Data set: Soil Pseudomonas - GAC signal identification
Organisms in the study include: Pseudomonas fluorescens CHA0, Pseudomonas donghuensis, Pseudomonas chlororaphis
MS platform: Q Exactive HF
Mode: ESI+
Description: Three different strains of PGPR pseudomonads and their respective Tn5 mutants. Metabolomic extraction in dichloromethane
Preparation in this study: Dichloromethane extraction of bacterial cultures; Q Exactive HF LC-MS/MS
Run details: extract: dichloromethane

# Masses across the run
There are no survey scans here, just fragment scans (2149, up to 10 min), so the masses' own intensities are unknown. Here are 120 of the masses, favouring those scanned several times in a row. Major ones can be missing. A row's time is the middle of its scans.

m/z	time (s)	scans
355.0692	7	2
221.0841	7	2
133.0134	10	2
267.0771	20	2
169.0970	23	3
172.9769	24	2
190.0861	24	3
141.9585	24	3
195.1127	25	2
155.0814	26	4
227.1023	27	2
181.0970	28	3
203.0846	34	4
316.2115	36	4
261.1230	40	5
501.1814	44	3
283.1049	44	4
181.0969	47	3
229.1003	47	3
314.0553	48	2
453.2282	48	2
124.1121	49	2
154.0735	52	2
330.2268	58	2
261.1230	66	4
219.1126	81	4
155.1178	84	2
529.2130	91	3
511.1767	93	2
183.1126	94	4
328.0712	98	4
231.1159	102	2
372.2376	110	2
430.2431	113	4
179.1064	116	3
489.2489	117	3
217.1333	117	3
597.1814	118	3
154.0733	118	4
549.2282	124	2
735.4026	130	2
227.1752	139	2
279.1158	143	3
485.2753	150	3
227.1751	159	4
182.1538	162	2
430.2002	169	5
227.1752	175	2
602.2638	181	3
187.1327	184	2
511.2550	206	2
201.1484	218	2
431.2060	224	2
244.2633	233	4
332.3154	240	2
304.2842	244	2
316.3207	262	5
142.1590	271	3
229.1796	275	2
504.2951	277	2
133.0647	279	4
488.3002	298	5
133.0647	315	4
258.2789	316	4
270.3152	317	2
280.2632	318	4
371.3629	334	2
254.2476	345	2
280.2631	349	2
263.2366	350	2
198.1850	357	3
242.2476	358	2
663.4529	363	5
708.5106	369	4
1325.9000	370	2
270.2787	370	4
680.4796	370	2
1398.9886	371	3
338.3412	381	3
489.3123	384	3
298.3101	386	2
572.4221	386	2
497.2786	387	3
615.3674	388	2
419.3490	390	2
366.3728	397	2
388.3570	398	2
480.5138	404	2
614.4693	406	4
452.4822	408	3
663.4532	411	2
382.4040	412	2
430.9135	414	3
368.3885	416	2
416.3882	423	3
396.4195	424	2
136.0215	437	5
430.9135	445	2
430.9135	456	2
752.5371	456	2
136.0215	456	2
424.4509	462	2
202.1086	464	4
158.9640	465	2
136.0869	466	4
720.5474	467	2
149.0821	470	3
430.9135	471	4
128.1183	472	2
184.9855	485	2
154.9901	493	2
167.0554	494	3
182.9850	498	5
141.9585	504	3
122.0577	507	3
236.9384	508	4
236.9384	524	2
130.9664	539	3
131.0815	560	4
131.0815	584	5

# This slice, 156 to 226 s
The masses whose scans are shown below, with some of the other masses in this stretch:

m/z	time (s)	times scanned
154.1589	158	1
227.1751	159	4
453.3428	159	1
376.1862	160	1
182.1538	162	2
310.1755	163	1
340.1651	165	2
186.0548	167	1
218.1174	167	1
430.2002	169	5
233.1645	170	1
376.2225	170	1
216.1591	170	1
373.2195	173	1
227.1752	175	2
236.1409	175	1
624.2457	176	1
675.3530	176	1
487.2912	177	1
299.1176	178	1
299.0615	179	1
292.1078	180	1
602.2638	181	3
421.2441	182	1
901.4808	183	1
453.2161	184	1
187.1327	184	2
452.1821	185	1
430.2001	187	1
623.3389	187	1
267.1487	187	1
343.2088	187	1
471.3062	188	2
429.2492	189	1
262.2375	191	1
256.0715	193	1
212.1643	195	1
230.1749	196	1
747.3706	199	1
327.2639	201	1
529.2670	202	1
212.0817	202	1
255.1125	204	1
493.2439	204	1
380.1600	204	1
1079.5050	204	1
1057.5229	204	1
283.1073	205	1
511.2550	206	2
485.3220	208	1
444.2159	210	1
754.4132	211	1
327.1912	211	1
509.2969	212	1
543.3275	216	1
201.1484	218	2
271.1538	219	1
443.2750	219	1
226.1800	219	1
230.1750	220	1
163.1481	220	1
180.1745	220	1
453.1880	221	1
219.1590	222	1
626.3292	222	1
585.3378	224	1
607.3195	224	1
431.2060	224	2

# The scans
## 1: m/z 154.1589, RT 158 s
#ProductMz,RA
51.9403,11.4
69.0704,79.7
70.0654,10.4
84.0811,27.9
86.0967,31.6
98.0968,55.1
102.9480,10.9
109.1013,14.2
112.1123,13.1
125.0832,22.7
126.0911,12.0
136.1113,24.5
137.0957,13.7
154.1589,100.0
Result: Composition C10H20N+; not identified further. May be an in-source fragment. Confidence 0.99.
Peak assignments:
  154.1589 C10H20N+ precursor
  112.1123 C7H14N+ (C3H6 lost)
  109.1013 C8H13+ (C2H7N lost)
  98.0968 C6H12N+ (C4H8 lost)
  86.0967 C5H12N+ (C5H8 lost)
  84.0811 C5H10N+ (C5H10 lost)
  70.0654 C4H8N+ (C6H12 lost)
  69.0704 C5H9+ (C5H11N lost)

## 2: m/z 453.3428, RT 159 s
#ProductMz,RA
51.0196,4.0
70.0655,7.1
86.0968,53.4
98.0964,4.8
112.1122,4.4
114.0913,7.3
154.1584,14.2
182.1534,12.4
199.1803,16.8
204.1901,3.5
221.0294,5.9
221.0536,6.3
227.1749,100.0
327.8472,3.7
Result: Composition C24H45N4O4+; not identified further. Confidence 0.99.
Peak assignments:
  227.1749 C12H23N2O2+
  199.1803 C11H23N2O+
  182.1534 C11H20NO+
  154.1584 C10H20N+
  114.0913 C6H12NO+
  112.1122 C7H14N+
  98.0964 C6H12N+
  86.0968 C5H12N+
  70.0655 C4H8N+

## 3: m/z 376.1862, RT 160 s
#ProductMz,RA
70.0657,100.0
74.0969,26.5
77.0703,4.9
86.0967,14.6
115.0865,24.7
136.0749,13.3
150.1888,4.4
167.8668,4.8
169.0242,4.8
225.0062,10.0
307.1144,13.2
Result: Ion C19H26N3O5+, likely [M+H]+ of C19H25N3O5; structure open. Confidence 0.92. Class: Carboxylic acids and derivatives.
Chance of each structure for C19H25N3O5 [M+H]+:
  CC(C)C(=O)C(=O)NC(Cc1ccc(O)cc1)C(=O)N1CCCC1C(N)=O (in silico) (0.14)
  none of these (0.86)
Peak assignments:
  169.0242 C6H5N2O4+
  136.0749 C8H10NO+
  115.0865 C5H11N2O+
  86.0967 C5H12N+
  77.0703 C2H9N2O+
  74.0969 C4H12N+
  70.0657 C4H8N+

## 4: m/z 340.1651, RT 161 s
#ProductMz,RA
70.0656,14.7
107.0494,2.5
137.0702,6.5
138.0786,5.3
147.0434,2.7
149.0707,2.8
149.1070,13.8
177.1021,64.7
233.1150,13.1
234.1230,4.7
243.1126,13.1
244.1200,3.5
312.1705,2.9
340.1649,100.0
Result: Composition C19H22N3O3+; not identified further. Confidence 0.96.
Peak assignments:
  340.1649 C19H22N3O3+ precursor
  312.1705 C18H22N3O2+ (CO lost)
  243.1126 C14H15N2O2+ (C5H7NO lost)
  234.1230 C12H16N3O2+ (C7H6O lost)
  177.1021 C10H13N2O+ (C9H9NO2 lost)
  149.1070 C9H13N2+ (C10H9NO3 lost)
  149.0707 C8H9N2O+ (C11H13NO2 lost)
  147.0434 C9H7O2+ (C10H15N3O lost)
  137.0702 C7H9N2O+
  70.0656 C4H8N+

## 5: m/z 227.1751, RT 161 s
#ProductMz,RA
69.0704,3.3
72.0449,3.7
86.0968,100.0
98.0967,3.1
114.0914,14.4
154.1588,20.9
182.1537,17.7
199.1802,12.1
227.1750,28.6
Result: Composition C12H23N2O2+; not identified further. Confidence 1.00.
Peak assignments:
  227.1750 C12H23N2O2+ precursor
  199.1802 C11H23N2O+ (CO lost)
  182.1537 C11H20NO+ (CH3NO lost)
  154.1588 C10H20N+ (C2H3NO2 lost)
  114.0914 C6H12NO+ (C6H11NO lost)
  86.0968 C5H12N+ (C7H11NO2 lost)

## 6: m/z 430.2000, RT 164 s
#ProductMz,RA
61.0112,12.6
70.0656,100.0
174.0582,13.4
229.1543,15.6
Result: Ion C19H32N3O6S+, likely [M+H]+ of C19H31N3O6S; structure open. Confidence 0.97.
Peak assignments:
  229.1543 C11H21N2O3+
  174.0582 C7H12NO2S+
  70.0656 C4H8N+
  61.0112 C2H5S+

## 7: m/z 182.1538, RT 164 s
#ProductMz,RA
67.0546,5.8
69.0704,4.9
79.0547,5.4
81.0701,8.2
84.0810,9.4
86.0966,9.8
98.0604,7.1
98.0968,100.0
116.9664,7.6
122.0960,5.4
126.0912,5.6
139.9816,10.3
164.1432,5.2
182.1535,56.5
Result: Composition C11H20NO+; not identified further. May be an in-source fragment. Confidence 0.98.
Peak assignments:
  182.1535 C11H20NO+ precursor
  164.1432 C11H18N+ (H2O lost)
  126.0912 C7H12NO+ (C4H8 lost)
  122.0960 C8H12N+ (C3H8O lost)
  98.0968 C6H12N+ (C5H8O lost)
  98.0604 C5H8NO+ (C6H12 lost)
  86.0966 C5H12N+ (C6H8O lost)
  84.0810 C5H10N+ (C6H10O lost)
  81.0701 C6H9+ (C5H11NO lost)
  79.0547 C6H7+ (C5H13NO lost)
  69.0704 C5H9+ (C6H11NO lost)
  67.0546 C5H7+ (C6H13NO lost)

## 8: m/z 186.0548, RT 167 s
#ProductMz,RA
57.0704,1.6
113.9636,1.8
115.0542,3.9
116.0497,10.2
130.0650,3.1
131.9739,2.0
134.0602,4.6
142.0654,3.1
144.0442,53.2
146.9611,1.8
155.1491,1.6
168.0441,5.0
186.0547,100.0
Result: Composition C11H8NO2+; not identified further. Confidence 1.00.
Peak assignments:
  186.0547 C11H8NO2+ precursor
  168.0441 C11H6NO+ (H2O lost)
  144.0442 C9H6NO+ (C2H2O lost)
  142.0654 C10H8N+ (CO2 lost)
  130.0650 C9H8N+ (C2O2 lost)
  116.0497 C8H6N+ (C3H2O2 lost)
  115.0542 C9H7+ (C2HNO2 lost)

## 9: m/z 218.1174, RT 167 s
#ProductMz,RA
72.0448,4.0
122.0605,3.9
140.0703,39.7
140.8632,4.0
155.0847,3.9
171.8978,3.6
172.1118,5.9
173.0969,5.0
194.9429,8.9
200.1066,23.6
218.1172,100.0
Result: Ion C13H16NO2+, likely [M+H]+ of C13H15NO2; structure open. Confidence 0.93.
Chance of each structure for C13H15NO2 [M+H]+:
  3-benzoylazepan-2-one, O=C1NCCCCC1C(=O)c1ccccc1 (0.35)
  3-phenacylpiperidin-2-one, O=C(CC1CCCNC1=O)c1ccccc1 (in silico) (0.04)
  none of these (0.61)
Peak assignments:
  218.1172 C13H16NO2+ precursor
  200.1066 C13H14NO+ (H2O lost)
  173.0969 C12H13O+ (CH3NO lost)
  172.1118 C12H14N+ (CH2O2 lost)
  140.0703 C7H10NO2+ (C6H6 lost)
  122.0605 C7H8NO+ (C6H8O lost)
  72.0448 C3H6NO+ (C10H10O lost)

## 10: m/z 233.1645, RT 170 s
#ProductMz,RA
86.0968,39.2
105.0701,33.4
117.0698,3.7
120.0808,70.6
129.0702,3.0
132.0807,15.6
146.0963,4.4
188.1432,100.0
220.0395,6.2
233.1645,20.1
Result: Composition C14H21N2O+; not identified further. May be an in-source fragment. Confidence 0.99.
Peak assignments:
  233.1645 C14H21N2O+ precursor
  188.1432 C13H18N+ (CH3NO lost)
  146.0963 C10H12N+ (C4H9NO lost)
  132.0807 C9H10N+ (C5H11NO lost)
  120.0808 C8H10N+ (C6H11NO lost)
  105.0701 C8H9+ (C6H12N2O lost)
  86.0968 C5H12N+ (C9H9NO lost)

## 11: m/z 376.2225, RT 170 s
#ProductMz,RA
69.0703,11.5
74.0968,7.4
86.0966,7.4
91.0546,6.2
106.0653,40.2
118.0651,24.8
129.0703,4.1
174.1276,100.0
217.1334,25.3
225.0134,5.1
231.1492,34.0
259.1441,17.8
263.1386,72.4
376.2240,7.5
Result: Tentative composition C20H30N3O4+. Confidence 0.88. Class: Carboxylic acids and derivatives.
Peak assignments:
  376.2240 C20H30N3O4+ precursor
  263.1386 C14H19N2O3+ (C6H11NO lost)
  259.1441 C15H19N2O2+ (C5H11NO2 lost)
  231.1492 C14H19N2O+ (C6H11NO3 lost)
  217.1334 C13H17N2O+ (C7H13NO3 lost)
  174.1276 C12H16N+
  129.0703 C10H9+
  118.0651 C8H8N+
  106.0653 C7H8N+
  91.0546 C7H7+
  86.0966 C5H12N+
  74.0968 C4H12N+
  69.0703 C5H9+

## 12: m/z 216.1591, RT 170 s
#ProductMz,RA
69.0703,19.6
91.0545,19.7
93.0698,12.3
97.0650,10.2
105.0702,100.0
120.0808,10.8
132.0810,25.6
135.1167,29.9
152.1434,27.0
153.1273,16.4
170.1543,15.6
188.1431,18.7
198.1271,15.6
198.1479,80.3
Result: Ion C11H22NO3+, likely [M+H]+ of C11H21NO3; structure open. Confidence 0.95.
Peak assignments:
  170.1543 C10H20NO+ (CH2O2 lost)
  153.1273 C10H17O+ (CH5NO2 lost)
  152.1434 C10H18N+ (CH2O2 + H2O lost)
  135.1167 C10H15+
  132.0810 C9H10N+
  120.0808 C8H10N+
  105.0702 C8H9+
  97.0650 C6H9O+ (C5H13NO2 lost)
  93.0698 C7H9+
  91.0545 C7H7+
  69.0703 C5H9+ (C6H13NO3 lost)

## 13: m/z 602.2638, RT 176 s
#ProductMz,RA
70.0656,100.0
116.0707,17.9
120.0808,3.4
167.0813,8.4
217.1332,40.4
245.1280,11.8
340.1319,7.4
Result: Ion C29H40N5O7S+, likely [M+H]+ of C29H39N5O7S; structure open. Confidence 0.99.
Chance of each structure for C29H39N5O7S [M+H]+:
  CSCCC(NC(=O)C1CCC(=O)N1)C(=O)N1CCCC1C(=O)NC(Cc1ccccc1)C(=O)N1CCCC1C(=O)O (in silico) (0.21)
  none of these (0.79)
Peak assignments:
  245.1280 C14H17N2O2+
  217.1332 C13H17N2O+
  167.0813 C8H11N2O2+
  116.0707 C5H10NO2+
  70.0656 C4H8N+

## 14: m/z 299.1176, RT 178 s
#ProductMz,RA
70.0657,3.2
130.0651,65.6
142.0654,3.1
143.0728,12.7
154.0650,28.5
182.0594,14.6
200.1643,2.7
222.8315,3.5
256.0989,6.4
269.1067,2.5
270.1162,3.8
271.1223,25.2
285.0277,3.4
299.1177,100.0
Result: Tentative composition C20H15N2O+. Confidence 0.75.
Peak assignments:
  299.1177 C20H15N2O+ precursor
  271.1223 C19H15N2+ (CO lost)
  182.0594 C12H8NO+ (C8H7N lost)
  154.0650 C11H8N+ (C9H7NO lost)
  143.0728 C10H9N+•
  142.0654 C10H8N+ (C10H7NO lost)
  130.0651 C9H8N+ (C11H7NO lost)

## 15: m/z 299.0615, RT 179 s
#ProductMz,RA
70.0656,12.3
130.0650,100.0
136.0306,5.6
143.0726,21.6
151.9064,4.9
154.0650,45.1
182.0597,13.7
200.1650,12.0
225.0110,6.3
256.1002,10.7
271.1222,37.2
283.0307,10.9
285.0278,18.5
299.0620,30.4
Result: By mass alone: 130.0650 C9H8N+, 70.0656 C4H8N+.

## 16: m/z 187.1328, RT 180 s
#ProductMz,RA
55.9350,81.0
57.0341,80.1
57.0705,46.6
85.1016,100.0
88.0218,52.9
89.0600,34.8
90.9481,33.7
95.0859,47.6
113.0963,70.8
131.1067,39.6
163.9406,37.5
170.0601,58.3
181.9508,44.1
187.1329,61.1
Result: Composition C10H19O3+; not identified further. Some main peaks are unassigned, so the spectrum may be mixed.

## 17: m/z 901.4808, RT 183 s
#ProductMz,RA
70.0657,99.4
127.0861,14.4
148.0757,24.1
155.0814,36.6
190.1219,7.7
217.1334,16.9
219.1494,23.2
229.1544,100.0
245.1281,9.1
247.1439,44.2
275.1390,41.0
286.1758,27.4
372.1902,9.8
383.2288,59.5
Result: Ion C47H65N8O10+, likely [M+H]+ of C47H64N8O10; structure open. Confidence 0.88.
Peak assignments:
  286.1758 C13H24N3O4+
  275.1390 C15H19N2O3+
  247.1439 C14H19N2O2+
  245.1281 C14H17N2O2+
  229.1544 C11H21N2O3+
  219.1494 C13H19N2O+
  217.1334 C13H17N2O+
  155.0814 C7H11N2O2+
  148.0757 C9H10NO+
  127.0861 C6H11N2O+
  70.0657 C4H8N+

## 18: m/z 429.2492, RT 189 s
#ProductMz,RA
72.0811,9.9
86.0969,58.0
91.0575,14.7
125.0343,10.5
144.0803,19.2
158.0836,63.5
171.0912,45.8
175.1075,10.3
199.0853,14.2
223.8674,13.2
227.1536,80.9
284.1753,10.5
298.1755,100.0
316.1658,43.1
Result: Ion C23H33N4O4+, likely [M+H]+ of C23H32N4O4; structure open. Confidence 0.81.
Peak assignments:
  316.1658 C17H22N3O3+ (C6H11NO lost)
  298.1755 C14H24N3O4+ (C9H9N lost)
  284.1753 C17H22N3O+ (C6H11NO3 lost)
  227.1536 C15H19N2+
  175.1075 C7H15N2O3+
  171.0912 C11H11N2+
  158.0836 C10H10N2+•
  144.0803 C10H10N+
  125.0343 C5H5N2O2+
  86.0969 C5H12N+
  72.0811 C4H10N+

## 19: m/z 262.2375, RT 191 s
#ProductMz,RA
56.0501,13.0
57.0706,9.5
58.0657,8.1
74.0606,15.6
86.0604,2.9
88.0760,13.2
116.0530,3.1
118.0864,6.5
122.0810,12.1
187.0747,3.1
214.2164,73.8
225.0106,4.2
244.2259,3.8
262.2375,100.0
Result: [M+H]+ of C14H31NO3; a weak lead is N,N-bis(2-hydroxyethyl)decan-1-amine oxide, CCCCCCCCCC[N+]([O-])(CCO)CCO or something close to it. Confidence 0.64.
Peak assignments:
  262.2375 C14H32NO3+ precursor
  214.2164 C13H28NO+ (CH4O2 lost)
  122.0810 C4H12NO3+ (C10H20 lost)
  118.0864 C5H12NO2+ (C9H20O lost)
  88.0760 C4H10NO+ (C10H22O2 lost)
  74.0606 C3H8NO+ (C11H24O2 lost)
  58.0657 C3H8N+
  57.0706 C4H9+
  56.0501 C3H6N+

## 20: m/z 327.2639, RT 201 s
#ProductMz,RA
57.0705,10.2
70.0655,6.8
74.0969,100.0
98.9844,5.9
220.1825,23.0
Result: Tentative formulas, best first: C18H35N2O3+, score 0.73. The first would be C18H34N2O3 as [M+H]+. If C18H35N2O3+: assigned product ions: 74.0969 C4H12N+, 70.0655 C4H8N+, 57.0705 C4H9+.

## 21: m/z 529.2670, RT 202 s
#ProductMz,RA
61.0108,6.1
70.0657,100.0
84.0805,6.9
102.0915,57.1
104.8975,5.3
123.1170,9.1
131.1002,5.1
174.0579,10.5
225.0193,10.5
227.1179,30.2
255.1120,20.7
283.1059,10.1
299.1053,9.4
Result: By mass alone: 123.1170 C9H15+, 102.0915 C5H12NO+, 84.0805 C5H10N+, 70.0657 C4H8N+.

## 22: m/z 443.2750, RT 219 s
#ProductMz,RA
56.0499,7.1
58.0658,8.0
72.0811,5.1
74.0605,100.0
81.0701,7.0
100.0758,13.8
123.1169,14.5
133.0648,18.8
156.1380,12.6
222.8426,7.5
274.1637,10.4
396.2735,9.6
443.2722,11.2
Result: Ion C22H39N2O7+, likely [M+H]+ of C22H38N2O7; structure open. Confidence 0.78.
Peak assignments:
  443.2722 C22H39N2O7+ precursor
  156.1380 C9H18NO+
  133.0648 C9H9O+
  123.1169 C9H15+
  100.0758 C5H10NO+
  81.0701 C6H9+
  74.0605 C3H8NO+
  72.0811 C4H10N+
  58.0658 C3H8N+
  56.0499 C3H6N+

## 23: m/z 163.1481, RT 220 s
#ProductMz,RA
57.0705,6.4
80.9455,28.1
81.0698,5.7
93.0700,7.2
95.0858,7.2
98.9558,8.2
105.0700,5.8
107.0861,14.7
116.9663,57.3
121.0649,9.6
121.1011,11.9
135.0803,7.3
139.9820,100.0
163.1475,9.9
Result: Composition C12H19+; not identified further. May be an in-source fragment. Some main peaks are unassigned, so the spectrum may be mixed.

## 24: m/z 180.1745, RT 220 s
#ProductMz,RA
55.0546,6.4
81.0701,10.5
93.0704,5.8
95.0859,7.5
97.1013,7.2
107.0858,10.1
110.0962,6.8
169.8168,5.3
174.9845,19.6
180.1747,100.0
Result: Composition C12H22N+; not identified further. Confidence 0.98. Class: Organonitrogen compounds. May be an in-source fragment.
Peak assignments:
  180.1747 C12H22N+ precursor
  110.0962 C7H12N+ (C5H10 lost)
  107.0858 C8H11+ (C4H11N lost)
  97.1013 C7H13+ (C5H9N lost)
  95.0859 C7H11+ (C5H11N lost)
  93.0704 C7H9+ (C5H13N lost)
  81.0701 C6H9+ (C6H13N lost)
  55.0546 C4H7+ (C8H15N lost)

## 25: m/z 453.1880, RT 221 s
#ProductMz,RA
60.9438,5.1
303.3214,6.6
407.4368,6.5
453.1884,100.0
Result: Composition C24H30NaO7+; not identified further. This ion alone may not settle the call.

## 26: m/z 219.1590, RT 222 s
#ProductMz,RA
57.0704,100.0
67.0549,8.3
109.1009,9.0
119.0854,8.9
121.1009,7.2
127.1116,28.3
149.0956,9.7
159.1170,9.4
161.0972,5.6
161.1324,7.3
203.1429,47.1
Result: Ion C11H23O4+, likely [M+H]+ of C11H22O4; structure open. Confidence 0.98.
Peak assignments:
  149.0956 C10H13O+
  127.1116 C8H15O+ (C3H8O3 lost)
  121.1009 C9H13+
  119.0854 C9H11+
  109.1009 C8H13+
  67.0549 C5H7+
  57.0704 C4H9+ (C7H14O4 lost)

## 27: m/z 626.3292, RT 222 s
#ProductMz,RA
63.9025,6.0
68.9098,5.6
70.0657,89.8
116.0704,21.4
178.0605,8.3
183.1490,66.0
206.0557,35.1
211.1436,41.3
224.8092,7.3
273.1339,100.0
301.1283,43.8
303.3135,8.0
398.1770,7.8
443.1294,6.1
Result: Ion C31H44N7O7+, likely [M+H]+ of C31H43N7O7; structure open. Confidence 0.83.
Peak assignments:
  301.1283 C14H21O7+
  273.1339 C13H21O6+
  211.1436 C11H19N2O2+
  206.0557 C9H8N3O3+
  183.1490 C10H19N2O+
  178.0605 C8H8N3O2+
  116.0704 C5H10NO2+
  70.0657 C4H8N+

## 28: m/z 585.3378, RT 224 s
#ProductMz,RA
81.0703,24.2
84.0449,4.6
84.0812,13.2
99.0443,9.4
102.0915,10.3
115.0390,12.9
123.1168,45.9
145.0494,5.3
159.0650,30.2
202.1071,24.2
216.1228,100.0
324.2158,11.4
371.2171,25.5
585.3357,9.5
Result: Tentative composition C29H49N2O10+. Confidence 0.58.
Peak assignments:
  585.3357 C29H49N2O10+ precursor
  371.2171 C18H31N2O6+
  216.1228 C10H18NO4+
  202.1071 C9H16NO4+
  159.0650 C7H11O4+
  145.0494 C6H9O4+
  123.1168 C9H15+
  115.0390 C5H7O3+
  102.0915 C5H12NO+
  99.0443 C5H7O2+
  84.0812 C5H10N+
  84.0449 C4H6NO+
  81.0703 C6H9+

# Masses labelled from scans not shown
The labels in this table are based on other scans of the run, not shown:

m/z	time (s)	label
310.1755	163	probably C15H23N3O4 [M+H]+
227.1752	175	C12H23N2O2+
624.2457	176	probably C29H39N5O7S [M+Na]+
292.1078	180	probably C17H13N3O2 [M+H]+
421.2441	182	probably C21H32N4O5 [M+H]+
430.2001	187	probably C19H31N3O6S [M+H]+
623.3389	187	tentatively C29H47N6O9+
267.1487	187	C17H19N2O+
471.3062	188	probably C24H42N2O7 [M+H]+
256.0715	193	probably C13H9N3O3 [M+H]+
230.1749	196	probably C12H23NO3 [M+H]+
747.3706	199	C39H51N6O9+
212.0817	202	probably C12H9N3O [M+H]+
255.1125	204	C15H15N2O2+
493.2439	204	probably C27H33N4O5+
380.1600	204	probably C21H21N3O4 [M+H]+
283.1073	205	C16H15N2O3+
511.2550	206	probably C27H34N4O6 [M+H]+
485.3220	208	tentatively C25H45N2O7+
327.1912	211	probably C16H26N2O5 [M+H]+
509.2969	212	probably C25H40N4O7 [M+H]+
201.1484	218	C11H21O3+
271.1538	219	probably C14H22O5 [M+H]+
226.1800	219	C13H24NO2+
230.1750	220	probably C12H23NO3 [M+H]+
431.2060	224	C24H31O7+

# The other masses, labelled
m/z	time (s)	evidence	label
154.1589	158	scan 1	C10H20N+
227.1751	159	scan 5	C12H23N2O2+
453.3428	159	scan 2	C24H45N4O4+
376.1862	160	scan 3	probably C19H25N3O5 [M+H]+
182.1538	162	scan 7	C11H20NO+
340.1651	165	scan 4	C19H22N3O3+
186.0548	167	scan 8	C11H8NO2+
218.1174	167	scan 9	probably C13H15NO2 [M+H]+
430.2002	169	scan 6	probably C19H31N3O6S [M+H]+
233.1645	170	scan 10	C14H21N2O+
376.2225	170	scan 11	tentatively C20H30N3O4+
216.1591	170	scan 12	probably C11H21NO3 [M+H]+
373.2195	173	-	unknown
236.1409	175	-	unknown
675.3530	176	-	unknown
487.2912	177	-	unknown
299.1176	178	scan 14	tentatively C20H15N2O+
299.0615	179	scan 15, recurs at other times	unknown (perhaps background, or a peak's tail)
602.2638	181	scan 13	probably C29H39N5O7S [M+H]+
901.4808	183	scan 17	probably C47H64N8O10 [M+H]+
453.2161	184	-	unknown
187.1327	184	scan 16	probably C10H19O3+ (the spectrum may be mixed)
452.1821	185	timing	probably [M+Na]+ of the molecule that gives 430.2001 (C19H31N3O6S)
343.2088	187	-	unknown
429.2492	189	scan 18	probably C23H32N4O4 [M+H]+
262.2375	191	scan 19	tentatively N,N-bis(2-hydroxyethyl)decan-1-amine oxide or an isomer, C14H31NO3 [M+H]+, usually a lab contaminant
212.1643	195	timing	probably [M+H-H2O]+ of the molecule that gives 230.1749 (C12H23NO3)
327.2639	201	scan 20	unknown
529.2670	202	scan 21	unknown
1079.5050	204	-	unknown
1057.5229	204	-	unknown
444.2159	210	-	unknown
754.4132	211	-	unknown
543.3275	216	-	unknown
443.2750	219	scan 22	probably C22H38N2O7 [M+H]+
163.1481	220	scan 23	probably C12H19+ (the spectrum may be mixed)
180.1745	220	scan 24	C12H22N+
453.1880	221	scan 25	probably C24H30NaO7+
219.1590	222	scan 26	probably C11H22O4 [M+H]+
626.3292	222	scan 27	probably C31H43N7O7 [M+H]+
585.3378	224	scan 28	tentatively C29H49N2O10+
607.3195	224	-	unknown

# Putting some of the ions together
- At 187 s, 2 masses probably come from one molecule, C19H31N3O6S: 430.2001 [M+H]+ and 452.1821 [M+Na]+.
- At 196 s, 2 masses probably come from one molecule, C12H23NO3: 230.1749 [M+H]+ and 212.1643 [M+H-H2O]+.